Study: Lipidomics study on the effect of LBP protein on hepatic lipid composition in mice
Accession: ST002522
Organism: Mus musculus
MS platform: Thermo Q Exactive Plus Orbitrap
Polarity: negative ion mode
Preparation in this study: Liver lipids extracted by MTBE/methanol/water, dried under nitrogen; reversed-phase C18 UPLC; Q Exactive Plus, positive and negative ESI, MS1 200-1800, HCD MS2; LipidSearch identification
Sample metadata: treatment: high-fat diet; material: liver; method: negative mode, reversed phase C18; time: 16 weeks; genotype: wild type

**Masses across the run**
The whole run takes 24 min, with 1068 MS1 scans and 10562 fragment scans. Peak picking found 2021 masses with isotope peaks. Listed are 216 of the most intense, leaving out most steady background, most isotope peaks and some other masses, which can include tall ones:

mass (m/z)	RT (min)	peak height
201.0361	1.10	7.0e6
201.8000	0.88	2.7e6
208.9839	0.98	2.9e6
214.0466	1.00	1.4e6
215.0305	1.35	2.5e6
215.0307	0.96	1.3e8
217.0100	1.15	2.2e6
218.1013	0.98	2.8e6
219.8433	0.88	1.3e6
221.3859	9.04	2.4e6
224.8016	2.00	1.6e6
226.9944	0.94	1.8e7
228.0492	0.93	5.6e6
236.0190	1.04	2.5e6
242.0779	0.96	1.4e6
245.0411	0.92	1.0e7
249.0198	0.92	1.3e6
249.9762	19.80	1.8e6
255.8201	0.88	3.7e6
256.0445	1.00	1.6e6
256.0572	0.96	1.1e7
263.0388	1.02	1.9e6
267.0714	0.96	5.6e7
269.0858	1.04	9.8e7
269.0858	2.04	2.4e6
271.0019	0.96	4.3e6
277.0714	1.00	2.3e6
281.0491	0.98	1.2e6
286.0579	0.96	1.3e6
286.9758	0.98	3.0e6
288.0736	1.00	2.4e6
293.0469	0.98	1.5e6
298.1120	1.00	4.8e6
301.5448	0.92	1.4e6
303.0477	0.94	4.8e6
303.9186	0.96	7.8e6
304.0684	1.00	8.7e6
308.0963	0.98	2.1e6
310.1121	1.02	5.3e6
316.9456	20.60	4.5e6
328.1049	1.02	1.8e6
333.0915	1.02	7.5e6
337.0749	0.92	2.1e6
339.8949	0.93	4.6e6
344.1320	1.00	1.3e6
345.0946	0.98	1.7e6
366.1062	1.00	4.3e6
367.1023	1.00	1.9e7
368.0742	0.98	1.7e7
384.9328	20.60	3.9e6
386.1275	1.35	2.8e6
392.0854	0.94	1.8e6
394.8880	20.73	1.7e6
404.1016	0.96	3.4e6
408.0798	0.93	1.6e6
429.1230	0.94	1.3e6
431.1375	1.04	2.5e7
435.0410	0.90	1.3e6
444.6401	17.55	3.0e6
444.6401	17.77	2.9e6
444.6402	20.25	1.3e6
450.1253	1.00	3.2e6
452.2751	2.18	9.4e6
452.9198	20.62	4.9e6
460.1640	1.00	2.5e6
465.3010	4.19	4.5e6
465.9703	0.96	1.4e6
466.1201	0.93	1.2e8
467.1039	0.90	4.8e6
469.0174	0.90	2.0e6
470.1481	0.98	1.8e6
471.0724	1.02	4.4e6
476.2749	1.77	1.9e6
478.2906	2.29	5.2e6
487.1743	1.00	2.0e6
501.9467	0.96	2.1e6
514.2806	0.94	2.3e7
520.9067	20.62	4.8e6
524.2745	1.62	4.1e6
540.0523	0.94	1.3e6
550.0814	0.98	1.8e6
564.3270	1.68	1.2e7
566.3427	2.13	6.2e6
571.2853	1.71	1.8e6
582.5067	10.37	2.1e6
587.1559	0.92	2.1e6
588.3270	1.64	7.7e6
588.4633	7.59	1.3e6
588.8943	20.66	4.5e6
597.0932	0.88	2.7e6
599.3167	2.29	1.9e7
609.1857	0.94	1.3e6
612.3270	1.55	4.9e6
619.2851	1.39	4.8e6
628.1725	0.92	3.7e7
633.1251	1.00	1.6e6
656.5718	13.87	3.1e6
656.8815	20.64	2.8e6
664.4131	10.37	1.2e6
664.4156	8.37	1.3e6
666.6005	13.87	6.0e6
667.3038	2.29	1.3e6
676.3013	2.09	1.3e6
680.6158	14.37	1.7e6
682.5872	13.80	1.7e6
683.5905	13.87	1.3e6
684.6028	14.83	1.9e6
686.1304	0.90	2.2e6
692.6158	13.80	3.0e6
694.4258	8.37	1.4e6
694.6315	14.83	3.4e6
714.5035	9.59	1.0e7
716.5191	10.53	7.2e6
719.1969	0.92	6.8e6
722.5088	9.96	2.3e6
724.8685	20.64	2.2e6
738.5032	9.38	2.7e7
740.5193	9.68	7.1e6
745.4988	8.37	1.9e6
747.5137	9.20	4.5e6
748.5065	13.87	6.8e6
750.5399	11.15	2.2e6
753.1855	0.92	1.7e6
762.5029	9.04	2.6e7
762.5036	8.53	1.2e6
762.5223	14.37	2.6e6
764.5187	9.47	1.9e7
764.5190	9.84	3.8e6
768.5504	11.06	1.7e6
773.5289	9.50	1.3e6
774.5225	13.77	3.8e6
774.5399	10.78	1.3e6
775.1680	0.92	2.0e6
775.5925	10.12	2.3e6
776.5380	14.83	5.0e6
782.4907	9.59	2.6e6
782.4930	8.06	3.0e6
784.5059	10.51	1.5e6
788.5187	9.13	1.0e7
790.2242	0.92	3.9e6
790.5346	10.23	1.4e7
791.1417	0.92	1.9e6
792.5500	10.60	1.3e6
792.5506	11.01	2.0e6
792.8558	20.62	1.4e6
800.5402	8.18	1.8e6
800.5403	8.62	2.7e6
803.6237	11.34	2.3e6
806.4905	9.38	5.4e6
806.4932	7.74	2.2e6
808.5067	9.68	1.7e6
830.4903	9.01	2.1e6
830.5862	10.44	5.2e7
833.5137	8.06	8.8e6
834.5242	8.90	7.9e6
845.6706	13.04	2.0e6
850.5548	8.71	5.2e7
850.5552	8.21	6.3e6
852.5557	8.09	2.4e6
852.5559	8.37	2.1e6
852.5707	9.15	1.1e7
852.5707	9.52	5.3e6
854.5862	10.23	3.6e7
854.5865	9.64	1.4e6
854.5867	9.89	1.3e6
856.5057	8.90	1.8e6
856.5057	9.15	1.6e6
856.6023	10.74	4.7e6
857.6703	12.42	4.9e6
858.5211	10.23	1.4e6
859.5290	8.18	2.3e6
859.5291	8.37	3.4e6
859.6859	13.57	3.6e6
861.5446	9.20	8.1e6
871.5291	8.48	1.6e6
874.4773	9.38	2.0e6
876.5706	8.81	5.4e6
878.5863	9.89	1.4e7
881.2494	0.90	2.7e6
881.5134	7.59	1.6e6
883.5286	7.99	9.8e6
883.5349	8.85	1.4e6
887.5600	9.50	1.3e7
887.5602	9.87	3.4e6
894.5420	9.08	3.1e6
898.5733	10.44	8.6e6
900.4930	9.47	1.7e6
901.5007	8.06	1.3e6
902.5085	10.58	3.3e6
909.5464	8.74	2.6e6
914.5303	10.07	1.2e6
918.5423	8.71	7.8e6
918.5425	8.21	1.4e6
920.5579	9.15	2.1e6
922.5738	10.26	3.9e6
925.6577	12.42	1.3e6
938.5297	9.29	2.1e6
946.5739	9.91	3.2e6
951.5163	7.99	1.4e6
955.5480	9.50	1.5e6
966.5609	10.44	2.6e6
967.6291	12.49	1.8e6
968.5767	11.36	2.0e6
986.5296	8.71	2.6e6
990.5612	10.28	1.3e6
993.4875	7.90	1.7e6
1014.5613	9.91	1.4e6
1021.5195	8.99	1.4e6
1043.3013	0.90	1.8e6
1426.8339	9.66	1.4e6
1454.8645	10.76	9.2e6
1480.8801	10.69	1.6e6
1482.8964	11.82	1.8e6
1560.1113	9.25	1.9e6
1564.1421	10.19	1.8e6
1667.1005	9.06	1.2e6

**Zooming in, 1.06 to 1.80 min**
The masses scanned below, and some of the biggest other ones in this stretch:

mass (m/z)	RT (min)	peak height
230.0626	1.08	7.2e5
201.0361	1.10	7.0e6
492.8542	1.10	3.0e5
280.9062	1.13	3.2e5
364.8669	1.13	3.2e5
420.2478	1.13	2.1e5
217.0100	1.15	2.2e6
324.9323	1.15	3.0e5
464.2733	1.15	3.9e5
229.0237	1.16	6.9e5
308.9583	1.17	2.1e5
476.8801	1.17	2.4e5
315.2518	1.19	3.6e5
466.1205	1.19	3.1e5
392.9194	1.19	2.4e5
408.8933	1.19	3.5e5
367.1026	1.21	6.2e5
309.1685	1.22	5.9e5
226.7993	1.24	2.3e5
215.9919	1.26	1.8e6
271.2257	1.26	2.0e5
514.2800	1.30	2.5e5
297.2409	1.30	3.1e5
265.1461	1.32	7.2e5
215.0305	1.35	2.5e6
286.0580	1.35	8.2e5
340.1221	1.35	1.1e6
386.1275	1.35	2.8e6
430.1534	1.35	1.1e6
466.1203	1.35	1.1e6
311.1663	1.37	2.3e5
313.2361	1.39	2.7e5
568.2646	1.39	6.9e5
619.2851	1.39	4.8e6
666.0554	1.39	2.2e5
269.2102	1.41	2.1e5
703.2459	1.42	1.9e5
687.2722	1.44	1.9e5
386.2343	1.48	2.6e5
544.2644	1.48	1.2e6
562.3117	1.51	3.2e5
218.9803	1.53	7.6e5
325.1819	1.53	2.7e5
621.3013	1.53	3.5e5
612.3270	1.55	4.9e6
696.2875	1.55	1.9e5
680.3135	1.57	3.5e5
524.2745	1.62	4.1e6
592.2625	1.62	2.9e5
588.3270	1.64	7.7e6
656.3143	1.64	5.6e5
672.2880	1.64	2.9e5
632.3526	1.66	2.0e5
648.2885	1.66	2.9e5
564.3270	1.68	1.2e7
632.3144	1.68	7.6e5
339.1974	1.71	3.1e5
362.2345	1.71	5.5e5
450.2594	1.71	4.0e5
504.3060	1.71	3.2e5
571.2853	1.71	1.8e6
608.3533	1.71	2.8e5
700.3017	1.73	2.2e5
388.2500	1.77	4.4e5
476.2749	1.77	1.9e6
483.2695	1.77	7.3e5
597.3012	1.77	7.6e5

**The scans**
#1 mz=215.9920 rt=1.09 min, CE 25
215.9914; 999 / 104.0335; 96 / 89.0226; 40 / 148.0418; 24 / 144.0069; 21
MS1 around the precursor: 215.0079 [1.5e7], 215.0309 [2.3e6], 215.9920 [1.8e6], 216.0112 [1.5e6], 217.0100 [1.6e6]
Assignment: Reads as inorganic or metal-containing ion. This scan alone may not settle the call. The spectrum may be mixed.

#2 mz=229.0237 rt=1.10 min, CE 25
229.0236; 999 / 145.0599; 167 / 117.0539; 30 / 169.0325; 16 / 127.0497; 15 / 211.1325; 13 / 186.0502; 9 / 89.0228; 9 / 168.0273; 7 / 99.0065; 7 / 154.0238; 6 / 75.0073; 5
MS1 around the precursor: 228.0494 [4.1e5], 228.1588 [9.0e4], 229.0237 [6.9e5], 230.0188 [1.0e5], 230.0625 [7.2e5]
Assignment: Reads as inorganic or metal-containing ion. This scan alone may not settle the call.

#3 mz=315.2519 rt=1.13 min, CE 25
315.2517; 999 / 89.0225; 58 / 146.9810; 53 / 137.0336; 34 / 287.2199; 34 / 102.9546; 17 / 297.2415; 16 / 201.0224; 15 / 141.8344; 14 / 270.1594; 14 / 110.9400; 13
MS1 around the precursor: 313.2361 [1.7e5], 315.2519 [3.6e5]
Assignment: Precursor loses H2O to 297.2415, C2H4 to 287.2199. Tentative composition C18H35O4-. This scan alone may not settle the call.

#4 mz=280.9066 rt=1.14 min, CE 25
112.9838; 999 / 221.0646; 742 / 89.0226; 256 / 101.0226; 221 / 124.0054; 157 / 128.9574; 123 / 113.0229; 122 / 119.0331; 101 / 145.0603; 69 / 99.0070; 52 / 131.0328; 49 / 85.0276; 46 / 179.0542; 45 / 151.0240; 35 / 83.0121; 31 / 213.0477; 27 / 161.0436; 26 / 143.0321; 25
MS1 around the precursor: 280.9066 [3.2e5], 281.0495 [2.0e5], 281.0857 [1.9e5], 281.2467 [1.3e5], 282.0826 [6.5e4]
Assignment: Reads as inorganic or metal-containing ion. This scan alone may not settle the call. The spectrum may be mixed.

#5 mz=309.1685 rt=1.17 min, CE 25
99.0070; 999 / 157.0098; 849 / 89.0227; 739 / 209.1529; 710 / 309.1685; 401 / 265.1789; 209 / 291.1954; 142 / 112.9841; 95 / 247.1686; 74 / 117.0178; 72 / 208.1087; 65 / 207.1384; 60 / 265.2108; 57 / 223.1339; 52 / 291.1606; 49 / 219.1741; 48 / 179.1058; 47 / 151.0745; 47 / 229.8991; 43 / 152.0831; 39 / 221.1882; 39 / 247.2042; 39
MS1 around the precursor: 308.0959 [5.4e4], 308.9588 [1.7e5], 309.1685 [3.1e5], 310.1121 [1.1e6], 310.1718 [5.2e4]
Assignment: Precursor loses CO2 to 265.1789. Tentative composition C17H25O5-. The call may need more than this one scan.

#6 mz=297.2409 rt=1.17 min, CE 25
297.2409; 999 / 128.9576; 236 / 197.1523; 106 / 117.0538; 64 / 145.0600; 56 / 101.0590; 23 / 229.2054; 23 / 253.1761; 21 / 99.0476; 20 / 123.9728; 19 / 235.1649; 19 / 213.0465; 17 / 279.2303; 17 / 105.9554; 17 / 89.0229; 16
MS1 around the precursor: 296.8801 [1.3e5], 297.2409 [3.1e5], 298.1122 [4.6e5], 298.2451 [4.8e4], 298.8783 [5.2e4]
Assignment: Tentative composition C18H33O3-. This scan alone may not settle the call.

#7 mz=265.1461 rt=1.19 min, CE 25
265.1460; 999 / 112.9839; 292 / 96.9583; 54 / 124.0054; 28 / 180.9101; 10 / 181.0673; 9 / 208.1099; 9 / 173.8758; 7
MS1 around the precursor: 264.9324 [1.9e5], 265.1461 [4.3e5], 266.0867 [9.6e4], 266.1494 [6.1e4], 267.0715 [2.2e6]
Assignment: Reads as inorganic or metal-containing ion.

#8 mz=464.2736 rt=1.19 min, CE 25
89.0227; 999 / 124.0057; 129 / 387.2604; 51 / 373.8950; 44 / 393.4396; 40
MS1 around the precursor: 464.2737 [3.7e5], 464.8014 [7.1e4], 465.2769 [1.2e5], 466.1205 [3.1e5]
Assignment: Ranked ion formulas (unconfirmed): C24H38N3O6-, score 0.19. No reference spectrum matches.

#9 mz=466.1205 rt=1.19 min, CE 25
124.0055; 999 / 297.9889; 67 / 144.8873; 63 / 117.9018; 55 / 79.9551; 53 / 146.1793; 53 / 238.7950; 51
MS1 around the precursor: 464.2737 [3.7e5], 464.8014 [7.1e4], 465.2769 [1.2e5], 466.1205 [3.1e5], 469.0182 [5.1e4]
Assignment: Ranked ion formulas (unconfirmed): C16H25N3O11P-, score 0.10. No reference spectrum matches.

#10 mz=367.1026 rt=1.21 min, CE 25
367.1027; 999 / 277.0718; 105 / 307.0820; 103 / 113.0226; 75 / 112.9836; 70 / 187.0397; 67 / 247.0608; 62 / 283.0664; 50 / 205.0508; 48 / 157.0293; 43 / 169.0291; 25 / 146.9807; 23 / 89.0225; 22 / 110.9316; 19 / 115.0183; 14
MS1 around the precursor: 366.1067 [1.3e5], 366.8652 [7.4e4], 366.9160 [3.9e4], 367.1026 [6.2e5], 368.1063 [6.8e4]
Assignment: Precursor loses C2H4O2 to 307.0820, C6H10O5 to 205.0508, C6H12O6 to 187.0397. Formula: undetermined. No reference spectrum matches.

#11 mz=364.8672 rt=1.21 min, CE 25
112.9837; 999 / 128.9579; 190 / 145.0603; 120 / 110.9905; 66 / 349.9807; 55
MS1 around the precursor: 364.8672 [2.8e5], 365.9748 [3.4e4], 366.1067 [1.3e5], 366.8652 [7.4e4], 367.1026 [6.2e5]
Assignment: Reads as inorganic or metal-containing ion.

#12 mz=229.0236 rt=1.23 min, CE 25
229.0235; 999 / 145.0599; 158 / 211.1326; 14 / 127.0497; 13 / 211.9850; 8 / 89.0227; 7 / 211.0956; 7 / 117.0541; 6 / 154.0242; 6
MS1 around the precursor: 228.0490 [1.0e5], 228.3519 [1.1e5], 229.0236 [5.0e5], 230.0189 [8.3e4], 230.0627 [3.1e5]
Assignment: Reads as inorganic or metal-containing ion. This scan alone may not settle the call.

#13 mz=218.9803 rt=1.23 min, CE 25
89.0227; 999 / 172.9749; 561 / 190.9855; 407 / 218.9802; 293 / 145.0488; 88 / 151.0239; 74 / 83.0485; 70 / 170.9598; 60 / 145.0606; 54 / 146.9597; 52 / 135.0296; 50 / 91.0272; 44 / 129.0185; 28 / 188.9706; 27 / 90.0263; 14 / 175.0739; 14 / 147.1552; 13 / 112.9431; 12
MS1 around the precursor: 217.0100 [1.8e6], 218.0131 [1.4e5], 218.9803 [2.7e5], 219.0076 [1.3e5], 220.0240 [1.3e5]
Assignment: Reads as inorganic or metal-containing ion.

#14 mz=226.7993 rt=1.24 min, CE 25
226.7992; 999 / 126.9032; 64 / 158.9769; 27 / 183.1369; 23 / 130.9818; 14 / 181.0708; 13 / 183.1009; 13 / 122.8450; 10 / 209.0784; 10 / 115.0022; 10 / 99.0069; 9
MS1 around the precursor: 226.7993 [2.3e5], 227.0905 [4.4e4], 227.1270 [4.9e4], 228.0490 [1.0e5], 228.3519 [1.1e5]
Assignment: Reads as inorganic or metal-containing ion. This scan alone may not settle the call.

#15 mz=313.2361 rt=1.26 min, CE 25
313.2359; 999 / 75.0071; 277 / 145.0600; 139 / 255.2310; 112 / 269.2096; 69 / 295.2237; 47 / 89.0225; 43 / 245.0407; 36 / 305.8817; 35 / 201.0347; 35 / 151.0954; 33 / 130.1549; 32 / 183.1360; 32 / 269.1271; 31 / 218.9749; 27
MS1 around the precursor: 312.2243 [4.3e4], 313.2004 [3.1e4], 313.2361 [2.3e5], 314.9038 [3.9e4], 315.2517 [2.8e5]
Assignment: Composition C18H33O4-; not identified further. This scan alone may not settle the call.

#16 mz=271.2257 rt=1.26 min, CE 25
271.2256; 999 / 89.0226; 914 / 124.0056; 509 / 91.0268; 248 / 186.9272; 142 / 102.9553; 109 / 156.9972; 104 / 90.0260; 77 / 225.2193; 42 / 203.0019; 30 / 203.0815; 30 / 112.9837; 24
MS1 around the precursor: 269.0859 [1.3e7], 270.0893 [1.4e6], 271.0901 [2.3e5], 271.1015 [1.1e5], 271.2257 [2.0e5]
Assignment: Tentative composition C16H31O3-. This scan alone may not settle the call. Some main peaks are unassigned, so the spectrum may be mixed. The spectrum may be mixed.

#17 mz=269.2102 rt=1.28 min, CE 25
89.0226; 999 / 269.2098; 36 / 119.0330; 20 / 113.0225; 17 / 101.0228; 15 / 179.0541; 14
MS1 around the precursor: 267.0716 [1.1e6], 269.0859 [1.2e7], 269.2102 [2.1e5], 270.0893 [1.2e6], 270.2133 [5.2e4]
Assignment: Tentative composition C16H29O3-. This scan alone may not settle the call. Some main peaks are unassigned, so the spectrum may be mixed. The spectrum may be mixed.

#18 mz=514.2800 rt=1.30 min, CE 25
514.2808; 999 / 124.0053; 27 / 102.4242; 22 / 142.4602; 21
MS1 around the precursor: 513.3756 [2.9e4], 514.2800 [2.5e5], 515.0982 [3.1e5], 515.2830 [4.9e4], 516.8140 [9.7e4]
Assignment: Tentative composition C26H44NO7S-. This scan alone may not settle the call.

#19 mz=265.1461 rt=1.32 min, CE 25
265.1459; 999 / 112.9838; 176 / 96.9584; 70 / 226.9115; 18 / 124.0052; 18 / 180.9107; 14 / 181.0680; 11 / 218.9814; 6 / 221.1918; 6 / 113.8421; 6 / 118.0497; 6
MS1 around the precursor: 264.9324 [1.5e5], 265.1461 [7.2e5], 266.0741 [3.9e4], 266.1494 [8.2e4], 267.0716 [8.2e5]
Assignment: Reads as inorganic or metal-containing ion.

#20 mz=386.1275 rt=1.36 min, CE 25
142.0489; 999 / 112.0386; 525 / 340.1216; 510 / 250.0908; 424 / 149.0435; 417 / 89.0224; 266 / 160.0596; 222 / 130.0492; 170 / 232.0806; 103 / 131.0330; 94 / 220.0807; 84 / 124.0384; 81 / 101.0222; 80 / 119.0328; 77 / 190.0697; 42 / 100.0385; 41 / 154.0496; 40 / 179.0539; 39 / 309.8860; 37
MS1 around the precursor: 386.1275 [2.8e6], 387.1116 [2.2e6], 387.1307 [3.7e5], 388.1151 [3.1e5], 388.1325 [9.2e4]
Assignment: Precursor loses CH2O2 to 340.1216. Tentative composition C13H24NO12-.

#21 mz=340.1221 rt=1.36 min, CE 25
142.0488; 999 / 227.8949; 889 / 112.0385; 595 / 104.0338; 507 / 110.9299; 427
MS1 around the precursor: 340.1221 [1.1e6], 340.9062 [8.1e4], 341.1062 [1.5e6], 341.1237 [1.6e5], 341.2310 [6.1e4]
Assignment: Appears at about the same time as scan 20, whose fragments include this mass, so it may be a piece broken off in the ion source. From this scan alone: Tentative composition C12H22NO10-. This ion alone may not settle the call.

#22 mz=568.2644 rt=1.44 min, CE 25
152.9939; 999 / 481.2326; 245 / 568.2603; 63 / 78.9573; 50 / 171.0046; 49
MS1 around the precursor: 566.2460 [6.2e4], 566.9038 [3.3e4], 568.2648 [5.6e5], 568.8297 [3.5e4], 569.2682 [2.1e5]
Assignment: Peaks explained: 481.2326 C25H38O7P-, 171.0046 C3H8O6P-, 152.9939 C3H6O5P-. Tentatively the lipid LPS 22:6 (C28H44NO9P, [M-H]-).

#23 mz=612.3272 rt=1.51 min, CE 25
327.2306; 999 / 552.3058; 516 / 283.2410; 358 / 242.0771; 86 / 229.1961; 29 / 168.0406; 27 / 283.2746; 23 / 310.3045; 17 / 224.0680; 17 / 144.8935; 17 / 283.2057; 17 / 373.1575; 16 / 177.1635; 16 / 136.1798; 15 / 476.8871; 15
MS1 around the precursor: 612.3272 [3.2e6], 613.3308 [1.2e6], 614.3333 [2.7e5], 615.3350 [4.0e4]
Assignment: LPC 22:6, C30H50NO7P, [M+HCOO]-; lysophosphatidylcholine by its class-specific fragments. Double-bond position and branching are not determined.

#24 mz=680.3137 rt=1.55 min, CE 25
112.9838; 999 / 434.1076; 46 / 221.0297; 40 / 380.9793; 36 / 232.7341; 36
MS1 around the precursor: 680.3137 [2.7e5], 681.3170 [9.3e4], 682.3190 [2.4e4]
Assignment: Comes out with scan 23, and together they fit one molecule, C30H50NO7P, as [M+HCOO]- there and [M+HCOO+HCOONa]- here. So this ion is probably C32H52NNaO11P-.

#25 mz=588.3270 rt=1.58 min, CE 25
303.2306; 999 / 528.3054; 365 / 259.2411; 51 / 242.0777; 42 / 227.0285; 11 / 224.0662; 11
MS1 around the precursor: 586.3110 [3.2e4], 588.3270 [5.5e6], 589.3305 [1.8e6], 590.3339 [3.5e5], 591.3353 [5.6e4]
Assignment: Lipid: LPC 20:4 (C28H50NO7P, [M+HCOO]-).

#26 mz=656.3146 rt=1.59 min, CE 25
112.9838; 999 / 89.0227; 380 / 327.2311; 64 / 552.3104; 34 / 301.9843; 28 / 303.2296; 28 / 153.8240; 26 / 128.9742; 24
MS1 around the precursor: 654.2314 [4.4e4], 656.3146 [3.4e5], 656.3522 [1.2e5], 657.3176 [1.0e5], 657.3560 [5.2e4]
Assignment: Appears at about the same time as scan 25, and the two masses fit one molecule, C28H50NO7P, as [M+HCOO]- there and [M+HCOO+HCOONa]- here. So this ion is probably C30H52NNaO11P-.

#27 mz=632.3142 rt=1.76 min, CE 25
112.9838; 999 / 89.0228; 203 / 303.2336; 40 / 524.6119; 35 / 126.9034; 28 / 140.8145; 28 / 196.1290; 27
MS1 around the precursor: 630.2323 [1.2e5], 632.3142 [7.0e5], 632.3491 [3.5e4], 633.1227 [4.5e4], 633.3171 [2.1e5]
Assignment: Composition C28H52NNaO11P-; not identified further. This ion alone may not settle the call.

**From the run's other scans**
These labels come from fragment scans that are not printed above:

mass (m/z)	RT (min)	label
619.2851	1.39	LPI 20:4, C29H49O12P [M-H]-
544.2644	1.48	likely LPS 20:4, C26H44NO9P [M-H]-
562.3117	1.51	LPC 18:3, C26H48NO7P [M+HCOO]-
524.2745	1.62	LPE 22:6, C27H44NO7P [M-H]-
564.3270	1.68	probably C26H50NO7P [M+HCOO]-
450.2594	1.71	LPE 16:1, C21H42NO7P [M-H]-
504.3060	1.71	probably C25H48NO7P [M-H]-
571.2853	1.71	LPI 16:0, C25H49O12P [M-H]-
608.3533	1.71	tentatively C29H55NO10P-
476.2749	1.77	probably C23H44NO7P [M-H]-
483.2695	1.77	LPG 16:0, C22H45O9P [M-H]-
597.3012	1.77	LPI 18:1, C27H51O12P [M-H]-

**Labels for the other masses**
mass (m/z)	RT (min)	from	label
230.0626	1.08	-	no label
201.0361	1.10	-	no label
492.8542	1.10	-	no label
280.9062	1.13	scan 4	probably an inorganic or metal-containing ion
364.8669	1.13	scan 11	probably an inorganic or metal-containing ion
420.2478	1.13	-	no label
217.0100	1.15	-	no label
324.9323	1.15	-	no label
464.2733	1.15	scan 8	no label
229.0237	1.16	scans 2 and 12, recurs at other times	probably an inorganic or metal-containing ion (perhaps background, or a peak's tail)
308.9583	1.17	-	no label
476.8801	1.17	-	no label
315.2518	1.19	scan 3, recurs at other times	tentatively C18H35O4- (perhaps background, or a peak's tail)
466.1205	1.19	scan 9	no label
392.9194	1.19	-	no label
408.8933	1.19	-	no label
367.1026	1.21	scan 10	no label
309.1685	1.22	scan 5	tentatively C17H25O5-
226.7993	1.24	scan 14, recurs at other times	probably an inorganic or metal-containing ion (perhaps background, or a peak's tail)
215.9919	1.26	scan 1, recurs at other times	probably an inorganic or metal-containing ion (perhaps background, or a peak's tail)
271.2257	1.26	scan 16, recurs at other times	tentatively C16H31O3- (the spectrum may be mixed) (perhaps background, or a peak's tail)
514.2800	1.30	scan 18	tentatively C26H44NO7S-
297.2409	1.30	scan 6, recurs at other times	tentatively C18H33O3- (perhaps background, or a peak's tail)
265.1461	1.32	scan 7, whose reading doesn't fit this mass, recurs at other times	no label (perhaps background, or a peak's tail)
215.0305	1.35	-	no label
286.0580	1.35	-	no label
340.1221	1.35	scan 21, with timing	C12H22NO10-, probably an in-source fragment of the molecule that gives 386.1275 (tentatively C13H24NO12-)
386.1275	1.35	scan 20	tentatively C13H24NO12-
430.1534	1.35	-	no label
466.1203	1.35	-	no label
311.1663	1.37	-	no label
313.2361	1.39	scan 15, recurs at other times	probably C18H33O4- (perhaps background, or a peak's tail)
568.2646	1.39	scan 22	tentatively LPS 22:6, C28H44NO9P [M-H]-
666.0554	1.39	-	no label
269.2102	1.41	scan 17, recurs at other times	tentatively C16H29O3- (the spectrum may be mixed) (perhaps background, or a peak's tail)
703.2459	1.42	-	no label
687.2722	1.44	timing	probably [M-H+HCOONa]- of the molecule that gives 619.2851 (LPI 20:4)
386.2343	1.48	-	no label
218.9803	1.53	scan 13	probably an inorganic or metal-containing ion
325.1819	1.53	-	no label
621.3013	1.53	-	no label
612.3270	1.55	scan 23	LPC 22:6, C30H50NO7P [M+HCOO]-
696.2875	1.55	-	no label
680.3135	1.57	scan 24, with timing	probably [M+HCOO+HCOONa]- of the molecule that gives 612.3270 (LPC 22:6)
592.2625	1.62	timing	probably [M-H+HCOONa]- of the molecule that gives 524.2745 (LPE 22:6)
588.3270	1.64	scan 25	LPC 20:4, C28H50NO7P [M+HCOO]-
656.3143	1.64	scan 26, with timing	probably [M+HCOO+HCOONa]- of the molecule that gives 588.3270 (LPC 20:4)
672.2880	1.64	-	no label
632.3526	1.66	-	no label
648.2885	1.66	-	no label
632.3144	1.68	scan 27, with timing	probably [M+HCOO+HCOONa]- of the molecule that gives 564.3270 (C26H50NO7P)
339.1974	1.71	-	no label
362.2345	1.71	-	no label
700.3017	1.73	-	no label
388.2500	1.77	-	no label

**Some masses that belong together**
- At 1.39 min, 2 masses probably come from one molecule, LPI 20:4 (C29H49O12P): 619.2851 [M-H]- and 687.2722 [M-H+HCOONa]-.
- At 1.55 min, 2 masses probably come from one molecule, LPC 22:6 (C30H50NO7P): 612.3270 [M+HCOO]- and 680.3135 [M+HCOO+HCOONa]-.
- At 1.62 min, 2 masses probably come from one molecule, LPE 22:6 (C27H44NO7P): 524.2745 [M-H]- and 592.2625 [M-H+HCOONa]-.
- At 1.64 min, 2 masses probably come from one molecule, LPC 20:4 (C28H50NO7P): 588.3270 [M+HCOO]- and 656.3143 [M+HCOO+HCOONa]-.
- At 1.68 min, 2 masses probably come from one molecule, C26H50NO7P: 564.3270 [M+HCOO]- and 632.3144 [M+HCOO+HCOONa]-.